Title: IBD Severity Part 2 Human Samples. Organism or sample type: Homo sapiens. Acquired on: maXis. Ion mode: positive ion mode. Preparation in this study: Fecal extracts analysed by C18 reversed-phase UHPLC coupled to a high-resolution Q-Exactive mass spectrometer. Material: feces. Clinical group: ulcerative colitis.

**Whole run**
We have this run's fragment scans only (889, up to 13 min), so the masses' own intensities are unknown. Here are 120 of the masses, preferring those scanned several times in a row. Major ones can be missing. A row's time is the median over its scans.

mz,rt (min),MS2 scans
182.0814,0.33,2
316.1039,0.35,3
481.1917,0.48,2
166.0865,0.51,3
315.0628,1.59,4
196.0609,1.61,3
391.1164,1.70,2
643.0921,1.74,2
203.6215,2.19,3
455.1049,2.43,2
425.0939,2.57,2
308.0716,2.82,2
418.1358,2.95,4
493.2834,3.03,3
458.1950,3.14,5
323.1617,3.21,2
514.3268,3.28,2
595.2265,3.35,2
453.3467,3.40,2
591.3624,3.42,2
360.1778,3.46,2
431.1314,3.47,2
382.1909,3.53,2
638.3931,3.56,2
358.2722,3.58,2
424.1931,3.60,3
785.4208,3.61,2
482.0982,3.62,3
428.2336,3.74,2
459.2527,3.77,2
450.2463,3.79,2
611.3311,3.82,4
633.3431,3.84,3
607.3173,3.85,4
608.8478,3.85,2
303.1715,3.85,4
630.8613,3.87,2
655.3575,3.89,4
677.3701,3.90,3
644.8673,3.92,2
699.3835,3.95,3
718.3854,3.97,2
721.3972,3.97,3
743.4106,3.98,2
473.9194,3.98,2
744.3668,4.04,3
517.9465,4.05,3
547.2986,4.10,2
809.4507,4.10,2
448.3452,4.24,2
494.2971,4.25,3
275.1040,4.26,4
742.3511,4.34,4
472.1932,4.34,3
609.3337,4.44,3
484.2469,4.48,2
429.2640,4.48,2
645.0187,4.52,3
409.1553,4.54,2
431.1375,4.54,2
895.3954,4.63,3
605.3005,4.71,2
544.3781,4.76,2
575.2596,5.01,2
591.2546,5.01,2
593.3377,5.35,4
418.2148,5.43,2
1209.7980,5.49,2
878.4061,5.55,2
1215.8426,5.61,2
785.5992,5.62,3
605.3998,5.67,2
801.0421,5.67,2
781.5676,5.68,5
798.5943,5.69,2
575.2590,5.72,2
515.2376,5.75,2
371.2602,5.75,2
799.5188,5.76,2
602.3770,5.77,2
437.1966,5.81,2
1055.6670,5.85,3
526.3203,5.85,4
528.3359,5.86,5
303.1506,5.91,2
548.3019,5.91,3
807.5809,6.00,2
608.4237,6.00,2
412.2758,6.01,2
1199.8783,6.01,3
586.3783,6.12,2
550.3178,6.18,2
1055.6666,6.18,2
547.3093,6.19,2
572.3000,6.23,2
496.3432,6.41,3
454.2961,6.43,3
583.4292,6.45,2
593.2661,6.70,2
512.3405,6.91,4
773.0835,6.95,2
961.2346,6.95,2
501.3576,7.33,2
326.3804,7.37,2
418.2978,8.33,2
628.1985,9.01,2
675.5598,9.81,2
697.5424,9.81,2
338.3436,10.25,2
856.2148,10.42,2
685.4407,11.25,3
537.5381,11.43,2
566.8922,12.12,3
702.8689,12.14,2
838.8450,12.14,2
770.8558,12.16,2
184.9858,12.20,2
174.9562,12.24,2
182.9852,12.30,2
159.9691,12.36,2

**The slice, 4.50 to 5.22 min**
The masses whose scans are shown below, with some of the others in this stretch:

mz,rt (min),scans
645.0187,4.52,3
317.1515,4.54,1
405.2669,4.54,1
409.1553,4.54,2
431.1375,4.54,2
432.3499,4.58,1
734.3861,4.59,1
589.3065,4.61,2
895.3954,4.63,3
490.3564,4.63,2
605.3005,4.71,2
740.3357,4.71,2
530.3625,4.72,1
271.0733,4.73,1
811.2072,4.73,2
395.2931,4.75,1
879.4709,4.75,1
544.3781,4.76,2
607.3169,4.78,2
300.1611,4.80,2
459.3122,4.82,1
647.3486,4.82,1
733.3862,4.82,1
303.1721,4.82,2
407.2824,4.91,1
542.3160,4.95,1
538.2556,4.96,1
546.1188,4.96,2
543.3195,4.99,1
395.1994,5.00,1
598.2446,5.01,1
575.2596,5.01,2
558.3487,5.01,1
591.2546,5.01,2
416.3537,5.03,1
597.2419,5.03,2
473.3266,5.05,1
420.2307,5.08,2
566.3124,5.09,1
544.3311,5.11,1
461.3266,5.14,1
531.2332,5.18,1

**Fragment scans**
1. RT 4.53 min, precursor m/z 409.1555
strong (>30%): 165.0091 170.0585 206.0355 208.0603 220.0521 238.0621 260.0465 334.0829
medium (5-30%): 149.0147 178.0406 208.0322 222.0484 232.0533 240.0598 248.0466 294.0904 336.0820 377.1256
amlodipine, CCOC(=O)C1=C(COCCN)NC(C)=C(C(=O)OC)C1c1ccccc1Cl; C20H25ClN2O5, [M+H]+. No standard was run. Confidence 0.97.
Peak formulas, by exact mass: 149.0147 = C9H6Cl+; 165.0091 = C9H6ClO+; 170.0585 = C11H8NO+; 178.0406 = C10H9ClN+; 206.0355 = C11H9ClNO+; 208.0603 = C10H10NO4+; 220.0521 = C12H11ClNO+; 238.0621 = C12H13ClNO2+; 248.0466 = C13H11ClNO2+; 260.0465 = C14H11ClNO2+; 294.0904 = C18H15ClN2+•; 334.0829 = C17H17ClNO4+ (piece *C1=C(C(=O)OCC)C(c2ccccc2Cl)C(C(=O)OC)=C(C)N1); 377.1256 = C19H22ClN2O4+ (loss of CH4O)
Structure candidates for C20H25ClN2O5 [M+H]+, most likely first: amlodipine, CCOC(=O)C1=C(COCCN)NC(C)=C(C(=O)OC)C1c1ccccc1Cl: 97%; none of these: 3%

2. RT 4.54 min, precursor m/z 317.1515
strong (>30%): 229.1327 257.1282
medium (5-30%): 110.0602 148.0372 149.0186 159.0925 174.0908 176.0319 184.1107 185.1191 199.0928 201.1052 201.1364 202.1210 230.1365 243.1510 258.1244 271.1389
C17H21N2O4+; most likely C17H20N2O4 as [M+H]+. No structure assigned. Confidence 0.82.
Peak formulas, by exact mass: 110.0602 = C6H8NO+; 174.0908 = C11H12NO+; 184.1107 = C13H14N+; 201.1364 = C13H17N2+; 202.1210 = C13H16NO+; 229.1327 = C14H17N2O+ (loss of C3H4O3); 257.1282 = C15H17N2O2+ (loss of C2H4O2)

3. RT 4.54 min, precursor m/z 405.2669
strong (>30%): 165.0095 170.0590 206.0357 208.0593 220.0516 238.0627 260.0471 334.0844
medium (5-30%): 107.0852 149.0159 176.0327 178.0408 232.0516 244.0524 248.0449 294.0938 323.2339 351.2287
Ion formula probably C24H37O5+. Some main peaks are unassigned, so the spectrum may be mixed.

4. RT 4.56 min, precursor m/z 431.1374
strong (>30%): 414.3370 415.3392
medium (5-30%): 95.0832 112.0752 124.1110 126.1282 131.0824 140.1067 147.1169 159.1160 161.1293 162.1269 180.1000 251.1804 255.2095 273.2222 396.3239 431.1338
Elutes with scan 1, and the two masses fit one molecule, C20H25ClN2O5, as [M+H]+ there and [M+Na]+ here. That would make the ion C20H25ClN2NaO5+.

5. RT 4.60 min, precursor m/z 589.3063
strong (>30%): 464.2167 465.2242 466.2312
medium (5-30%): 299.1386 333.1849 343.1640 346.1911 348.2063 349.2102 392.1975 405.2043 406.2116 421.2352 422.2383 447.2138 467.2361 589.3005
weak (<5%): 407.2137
C33H41N4O6+; most likely C33H40N4O6 as [M+H]+. No structure assigned. Confidence 0.87. Class: Tetrapyrroles and derivatives.
Peak formulas, by exact mass: 299.1386 = C17H19N2O3+; 333.1849 = C23H25O2+; 343.1640 = C19H23N2O4+; 392.1975 = C28H26NO+; 405.2043 = C26H29O4+; 447.2138 = C28H31O5+; 465.2242 = C28H33O6+; 466.2312 = C26H32N3O5+; 589.3005 = precursor
Structure candidates for C33H40N4O6 [M+H]+, most likely first: CC=C1C(=CC2=NC(=Cc3[nH]c(CC4NC(=O)C(CC)=C4C)c(C)c3CCC(=O)O)C(CCC(=O)O)=C2C)NC(=O)C1C (in silico): 13%; none of these: 87%

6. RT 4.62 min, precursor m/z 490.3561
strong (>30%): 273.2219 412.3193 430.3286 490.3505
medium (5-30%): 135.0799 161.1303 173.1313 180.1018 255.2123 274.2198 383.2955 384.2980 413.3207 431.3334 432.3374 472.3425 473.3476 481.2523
Ion formula probably C29H48NO5+. A better scan would help confirm this. Confidence 0.89.
Peak formulas, by exact mass: 135.0799 = C9H11O+; 173.1313 = C13H17+; 180.1018 = C10H14NO2+; 384.2980 = C26H40O2+•; 412.3193 = C27H42NO2+ (loss of C2H6O3); 430.3286 = C27H44NO3+ (loss of C2H4O2); 472.3425 = C29H46NO4+ (loss of H2O); 490.3505 = precursor

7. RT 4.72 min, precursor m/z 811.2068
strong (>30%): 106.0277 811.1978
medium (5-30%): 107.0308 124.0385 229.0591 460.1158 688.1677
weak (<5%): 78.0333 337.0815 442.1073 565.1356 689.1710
Likely inositol hexanicotinate, O=C(OC1C(OC(=O)c2cccnc2)C(OC(=O)c2cccnc2)C(OC(=O)c2cccnc2)C(OC(=O)c2cccnc2)C1OC(=O)c1cccnc1)c1cccnc1 (C42H30N6O12, [M+H]+). Confidence 0.81. Class: Carboxylic acids and derivatives.
Peak formulas, by exact mass: 78.0333 = C5H4N+ (piece *c1cccnc1); 106.0277 = C6H4NO+ (piece *C(=O)c1cccnc1); 124.0385 = C6H6NO2+ (piece *OC(=O)c1cccnc1); 229.0591 = C12H9N2O3+; 811.1978 = precursor
Structure candidates for C42H30N6O12 [M+H]+, most likely first: inositol hexanicotinate, O=C(OC1C(OC(=O)c2cccnc2)C(OC(=O)c2cccnc2)C(OC(=O)c2cccnc2)C(OC(=O)c2cccnc2)C1OC(=O)c1cccnc1)c1cccnc1: 81%; none of these: 19%

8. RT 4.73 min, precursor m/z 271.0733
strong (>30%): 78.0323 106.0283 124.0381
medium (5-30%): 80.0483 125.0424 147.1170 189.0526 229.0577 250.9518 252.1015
Candidate ion formulas, none certain: C14H11N2O4+, score 0.81. The first would be C14H10N2O4 as [M+H]+. If C14H11N2O4+: assigned product ions: 189.0526 C11H9O3+, 124.0381 C6H6NO2+, 106.0283 C6H4NO+, 80.0483 C5H6N+, 78.0323 C5H4N+.

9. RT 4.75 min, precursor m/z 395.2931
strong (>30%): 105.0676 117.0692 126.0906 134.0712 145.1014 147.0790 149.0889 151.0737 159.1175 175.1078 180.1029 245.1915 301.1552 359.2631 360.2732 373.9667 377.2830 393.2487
Ion formula probably C22H39N2O4+. A better scan would help confirm this.

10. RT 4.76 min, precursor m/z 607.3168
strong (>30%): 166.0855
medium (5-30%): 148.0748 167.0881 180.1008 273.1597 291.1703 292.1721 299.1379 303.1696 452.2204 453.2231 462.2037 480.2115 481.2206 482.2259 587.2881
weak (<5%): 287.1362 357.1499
Ion formula probably C33H43N4O7+. Confidence 0.88. Class: Tetrapyrroles and derivatives.
Peak formulas, by exact mass: 148.0748 = C9H10NO+; 166.0855 = C9H12NO2+; 180.1008 = C10H14NO2+; 273.1597 = C16H21N2O2+; 287.1362 = C16H19N2O3+; 291.1703 = C16H23N2O3+; 299.1379 = C17H19N2O3+; 303.1696 = C17H23N2O3+; 452.2204 = C30H30NO3+; 462.2037 = C31H28NO3+; 481.2206 = C28H33O7+; 482.2259 = C26H32N3O6+

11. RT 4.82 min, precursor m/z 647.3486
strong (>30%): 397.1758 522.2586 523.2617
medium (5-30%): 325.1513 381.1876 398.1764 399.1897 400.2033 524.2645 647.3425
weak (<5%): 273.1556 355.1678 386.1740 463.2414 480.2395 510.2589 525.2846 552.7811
Ion formula probably C36H47N4O7+. Confidence 0.59.
Peak formulas, by exact mass: 325.1513 = C19H21N2O3+; 355.1678 = C25H23O2+; 398.1764 = C17H26N4O7+•; 399.1897 = C22H27N2O5+; 400.2033 = C18H30N3O7+; 647.3425 = precursor

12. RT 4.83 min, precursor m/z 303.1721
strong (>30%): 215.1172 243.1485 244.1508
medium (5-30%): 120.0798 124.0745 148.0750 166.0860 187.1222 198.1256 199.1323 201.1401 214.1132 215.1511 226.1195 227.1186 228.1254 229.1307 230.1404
[M+H]+ of C17H22N2O3; a weak lead is CCC1=C(C)C(=O)NC1=Cc1[nH]c(C)c(CCC(=O)O)c1C or something close to it. Confidence 0.51. Class: Tetrapyrroles and derivatives.
Peak formulas, by exact mass: 120.0798 = C8H10N+; 124.0745 = C7H10NO+; 148.0750 = C9H10NO+; 166.0860 = C9H12NO2+; 187.1222 = C12H15N2+; 198.1256 = C14H16N+; 199.1323 = C11H19O3+; 215.1172 = C13H15N2O+ (loss of C4H8O2); 228.1254 = C14H16N2O+•; 229.1307 = C14H17N2O+ (loss of C3H6O2); 230.1404 = C14H18N2O+•; 243.1485 = C15H19N2O+ (loss of C2H4O2)
Structure candidates for C17H22N2O3 [M+H]+, most likely first: CCC1=C(C)C(=O)NC1=Cc1[nH]c(C)c(CCC(=O)O)c1C: 20%; CCC1=C(CC)C(=Cc2[nH]cc(CCC(=O)O)c2C)NC1=O: 4%; CCC1=C(C)C(=O)NC1=Cc1cc(C)c(CCCC(=O)O)[nH]1: 3%; none of these: 73%

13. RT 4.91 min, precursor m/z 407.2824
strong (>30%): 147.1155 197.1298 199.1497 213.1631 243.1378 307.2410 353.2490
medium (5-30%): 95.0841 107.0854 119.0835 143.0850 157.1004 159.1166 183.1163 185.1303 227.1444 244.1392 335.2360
[M+H]+ of C24H38O5; best candidate, uncertain: 3-alpha-7-beta-12-keto, CC(CCC(=O)O)C1CCC2C3C(O)CC4CC(O)CCC4(C)C3CC(=O)C12C.

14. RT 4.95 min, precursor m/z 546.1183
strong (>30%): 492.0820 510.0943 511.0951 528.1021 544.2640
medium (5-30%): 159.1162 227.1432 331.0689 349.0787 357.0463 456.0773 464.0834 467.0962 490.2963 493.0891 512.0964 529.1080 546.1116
C27H20N3O10+; most likely C27H19N3O10 as [M+H]+. No structure assigned. Confidence 0.83.
Peak formulas, by exact mass: 331.0689 = C19H11N2O4+; 349.0787 = C19H13N2O5+; 464.0834 = C26H14N3O6+; 492.0820 = C27H14N3O7+ (loss of 3 H2O); 493.0891 = C27H15N3O7+•; 528.1021 = C27H18N3O9+ (loss of H2O); 546.1116 = precursor
Structure candidates for C27H19N3O10 [M+H]+, most likely first: O=C(O)c1cc(N=C2C=C(Nc3ccc(O)c(C(=O)O)c3)C(=Nc3ccc(O)c(C(=O)O)c3)C=C2O)ccc1O: 16%; none of these: 84%

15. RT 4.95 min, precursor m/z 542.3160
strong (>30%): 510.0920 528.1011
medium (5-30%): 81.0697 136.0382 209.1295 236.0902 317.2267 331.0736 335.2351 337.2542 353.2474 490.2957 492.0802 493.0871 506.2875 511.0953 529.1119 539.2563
Neutral losses: 2 H2O to 506.2875. Low-mass fragments fit 81.0697 C6H9+.

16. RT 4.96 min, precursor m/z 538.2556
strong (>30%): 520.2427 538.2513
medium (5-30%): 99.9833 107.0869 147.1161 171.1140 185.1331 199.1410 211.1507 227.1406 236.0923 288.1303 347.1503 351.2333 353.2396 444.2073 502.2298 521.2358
Neutral losses: 2 H2O to 502.2298. Low-mass fragments fit 147.1161 C11H15+.

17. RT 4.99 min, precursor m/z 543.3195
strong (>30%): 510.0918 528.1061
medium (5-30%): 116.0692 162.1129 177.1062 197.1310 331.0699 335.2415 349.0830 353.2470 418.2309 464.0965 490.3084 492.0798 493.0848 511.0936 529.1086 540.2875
Low-mass fragments fit 116.0692 C5H10NO2+.

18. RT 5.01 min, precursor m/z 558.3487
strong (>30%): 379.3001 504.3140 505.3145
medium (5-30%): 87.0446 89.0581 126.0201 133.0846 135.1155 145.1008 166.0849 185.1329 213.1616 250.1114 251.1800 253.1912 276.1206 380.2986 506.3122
[M+H]+ of C29H51NO7S; a weak lead is CC(CCCC(C)C1CCC2C3C(O)CC4CC(O)CCC4(C)C3CC(O)C12C)C(=O)NCCS(=O)(=O)O or something close to it. Confidence 0.51. Class: Steroids and steroid derivatives.
Peak formulas, by exact mass: 87.0446 = C4H7O2+; 126.0201 = C2H8NO3S+; 135.1155 = C10H15+; 145.1008 = C11H13+; 166.0849 = C9H12NO2+; 213.1616 = C16H21+; 251.1800 = C16H27S+; 276.1206 = C15H18NO4+; 379.3001 = C24H43OS+; 380.2986 = C19H42NO6+; 504.3140 = C29H46NO4S+ (loss of 3 H2O); 506.3122 = C25H48NO7S+ (loss of C4H4)
Structure candidates for C29H51NO7S [M+H]+, most likely first: CC(CCCC(C)C1CCC2C3C(O)CC4CC(O)CCC4(C)C3CC(O)C12C)C(=O)NCCS(=O)(=O)O: 30%; CC(CCCC(C)C1CCC2C3C(O)CC4CC(O)CC(O)C4(C)C3CCC12C)C(=O)NCCS(=O)(=O)O: 12%; none of these: 58%

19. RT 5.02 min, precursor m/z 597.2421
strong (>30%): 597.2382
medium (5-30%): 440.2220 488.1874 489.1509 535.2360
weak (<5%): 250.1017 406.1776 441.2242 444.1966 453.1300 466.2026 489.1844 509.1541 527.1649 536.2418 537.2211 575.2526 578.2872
Likely para-Hydroxyatorvastatin, CC(C)c1c(C(=O)Nc2ccc(O)cc2)c(-c2ccccc2)c(-c2ccc(F)cc2)n1CCC(O)CC(O)CC(=O)O (C33H35FN2O6, [M+Na]+). Confidence 0.78. Class: Pyrroles. This ion alone may not settle the call.
Peak formulas, by exact mass: 250.1017 = C17H13FN+; 527.1649 = C29H27FNNaO6+•; 535.2360 = C32H33FN2NaO3+ (loss of CH2O3); 537.2211 = C32H34NaO6+ (loss of CHFN2); 597.2382 = precursor

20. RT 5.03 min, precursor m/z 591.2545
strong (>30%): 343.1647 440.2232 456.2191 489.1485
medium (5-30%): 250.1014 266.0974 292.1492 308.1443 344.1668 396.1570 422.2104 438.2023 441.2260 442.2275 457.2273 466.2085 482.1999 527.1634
[M+H]+ of C33H35FN2O7; a weak lead is CC(C)c1c(C(=O)Nc2ccc(O)cc2O)c(-c2ccccc2)c(-c2ccc(F)cc2)n1CCC(O)CC(O)CC(=O)O or something close to it. Confidence 0.51.
Peak formulas, by exact mass: 250.1014 = C17H13FN+; 266.0974 = C17H13FNO+; 292.1492 = C20H19FN+; 308.1443 = C20H19FNO+
Structure candidates for C33H35FN2O7 [M+H]+, most likely first: CC(C)c1c(C(=O)Nc2ccc(O)cc2O)c(-c2ccccc2)c(-c2ccc(F)cc2)n1CCC(O)CC(O)CC(=O)O: 38%; none of these: 62%

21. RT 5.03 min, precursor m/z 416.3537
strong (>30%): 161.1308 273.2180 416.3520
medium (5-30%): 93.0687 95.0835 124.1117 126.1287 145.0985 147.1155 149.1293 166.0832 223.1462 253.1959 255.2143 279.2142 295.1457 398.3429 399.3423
[M+H]+ of C27H45NO2; best candidate, uncertain: Tomatidine, CC1CCC2(NC1)OC1CC3C4CCC5CC(O)CCC5(C)C4CCC3(C)C1C2C.

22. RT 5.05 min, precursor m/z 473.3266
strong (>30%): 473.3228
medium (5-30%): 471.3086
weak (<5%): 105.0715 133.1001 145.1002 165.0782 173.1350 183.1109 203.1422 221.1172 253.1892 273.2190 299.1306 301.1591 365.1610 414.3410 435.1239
Low-mass fragments fit 145.1002 C11H13+, 133.1001 C10H13+.

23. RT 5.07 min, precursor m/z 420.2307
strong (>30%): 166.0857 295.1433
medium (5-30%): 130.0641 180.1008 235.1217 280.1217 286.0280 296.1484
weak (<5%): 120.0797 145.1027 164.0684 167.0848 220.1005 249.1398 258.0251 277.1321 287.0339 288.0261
Ion formula probably C25H30N3O3+. Confidence 0.61.
Peak formulas, by exact mass: 130.0641 = C9H8N+; 166.0857 = C9H12NO2+; 180.1008 = C10H14NO2+; 235.1217 = C16H15N2+; 277.1321 = C18H17N2O+; 295.1433 = C18H19N2O2+

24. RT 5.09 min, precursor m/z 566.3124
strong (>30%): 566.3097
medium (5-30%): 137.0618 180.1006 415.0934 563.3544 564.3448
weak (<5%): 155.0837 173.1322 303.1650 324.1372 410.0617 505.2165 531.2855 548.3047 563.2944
Composition C31H45NNaO7+; not identified further. This ion alone may not settle the call.

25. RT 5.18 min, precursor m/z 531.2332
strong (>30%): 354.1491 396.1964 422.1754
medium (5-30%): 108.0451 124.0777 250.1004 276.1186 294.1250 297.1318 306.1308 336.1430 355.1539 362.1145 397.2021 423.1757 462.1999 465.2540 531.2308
Ion formula probably C31H32FN2O5+. Confidence 0.58.
Peak formulas, by exact mass: 108.0451 = C3H7FNO2+; 250.1004 = C17H13FN+; 276.1186 = C19H15FN+; 306.1308 = C16H20NO5+; 336.1430 = C20H20N2O3+•; 362.1145 = C22H17FNO3+; 396.1964 = C24H27FNO3+; 423.1757 = C29H24FO2+; 531.2308 = precursor

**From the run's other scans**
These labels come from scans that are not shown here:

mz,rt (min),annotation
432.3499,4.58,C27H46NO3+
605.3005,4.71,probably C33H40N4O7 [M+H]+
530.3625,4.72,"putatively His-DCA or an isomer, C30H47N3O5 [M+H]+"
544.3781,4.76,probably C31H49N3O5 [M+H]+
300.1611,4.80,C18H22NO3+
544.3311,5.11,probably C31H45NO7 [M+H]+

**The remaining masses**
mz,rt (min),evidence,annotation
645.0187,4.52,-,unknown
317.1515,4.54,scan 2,probably C17H20N2O4 [M+H]+
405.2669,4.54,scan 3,tentatively C24H37O5+ (the spectrum may be mixed)
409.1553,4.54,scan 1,"amlodipine, C20H25ClN2O5 [M+H]+"
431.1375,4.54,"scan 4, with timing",probably [M+Na]+ of the molecule that gives 409.1553 (amlodipine)
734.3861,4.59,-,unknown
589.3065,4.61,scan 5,probably C33H40N4O6 [M+H]+
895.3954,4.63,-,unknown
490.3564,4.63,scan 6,tentatively C29H48NO5+
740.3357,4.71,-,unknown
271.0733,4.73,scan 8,unknown
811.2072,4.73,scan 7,"likely inositol hexanicotinate, C42H30N6O12 [M+H]+"
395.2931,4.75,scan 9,tentatively C22H39N2O4+
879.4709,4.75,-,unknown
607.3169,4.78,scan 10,tentatively C33H43N4O7+
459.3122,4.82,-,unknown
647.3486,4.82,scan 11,tentatively C36H47N4O7+
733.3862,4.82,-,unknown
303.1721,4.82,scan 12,"tentatively CCC1=C(C)C(=O)NC1=Cc1[nH]c(C)c(CCC(=O)O)c1C or an isomer, C17H22N2O3 [M+H]+"
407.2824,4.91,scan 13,"tentatively 3-alpha-7-beta-12-keto, C24H38O5 [M+H]+"
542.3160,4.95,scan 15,unknown
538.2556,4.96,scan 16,unknown
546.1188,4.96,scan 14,probably C27H19N3O10 [M+H]+
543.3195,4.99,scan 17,unknown
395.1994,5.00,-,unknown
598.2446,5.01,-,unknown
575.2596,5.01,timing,probably [M+H]+ of the molecule that gives 597.2419 (likely para-Hydroxyatorvastatin)
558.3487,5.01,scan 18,"tentatively CC(CCCC(C)C1CCC2C3C(O)CC4CC(O)CCC4(C)C3CC(O)C12C)C(=O)NCCS(=O)(=O)O or an isomer, C29H51NO7S [M+H]+"
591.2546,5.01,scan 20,"tentatively CC(C)c1c(C(=O)Nc2ccc(O)cc2O)c(-c2ccccc2)c(-c2ccc(F)cc2)n1CCC(O)CC(O)CC(=O)O or an isomer, C33H35FN2O7 [M+H]+"
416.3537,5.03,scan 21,"tentatively Tomatidine, C27H45NO2 [M+H]+"
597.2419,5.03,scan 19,"likely para-Hydroxyatorvastatin, C33H35FN2O6 [M+Na]+"
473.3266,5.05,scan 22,unknown
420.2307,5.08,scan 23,tentatively C25H30N3O3+
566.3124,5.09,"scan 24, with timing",probably [M+Na]+ of the molecule that gives 544.3311 (C31H45NO7)
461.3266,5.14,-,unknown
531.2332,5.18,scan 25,tentatively C31H32FN2O5+

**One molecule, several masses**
- At 4.54 min, 2 masses probably come from one molecule, amlodipine (C20H25ClN2O5): 409.1553 [M+H]+ and 431.1375 [M+Na]+.
- At 5.03 min, 2 masses probably come from one molecule, likely para-Hydroxyatorvastatin (C33H35FN2O6): 597.2419 [M+Na]+ and 575.2596 [M+H]+.
- At 5.11 min, 2 masses probably come from one molecule, C31H45NO7: 544.3311 [M+H]+ and 566.3124 [M+Na]+.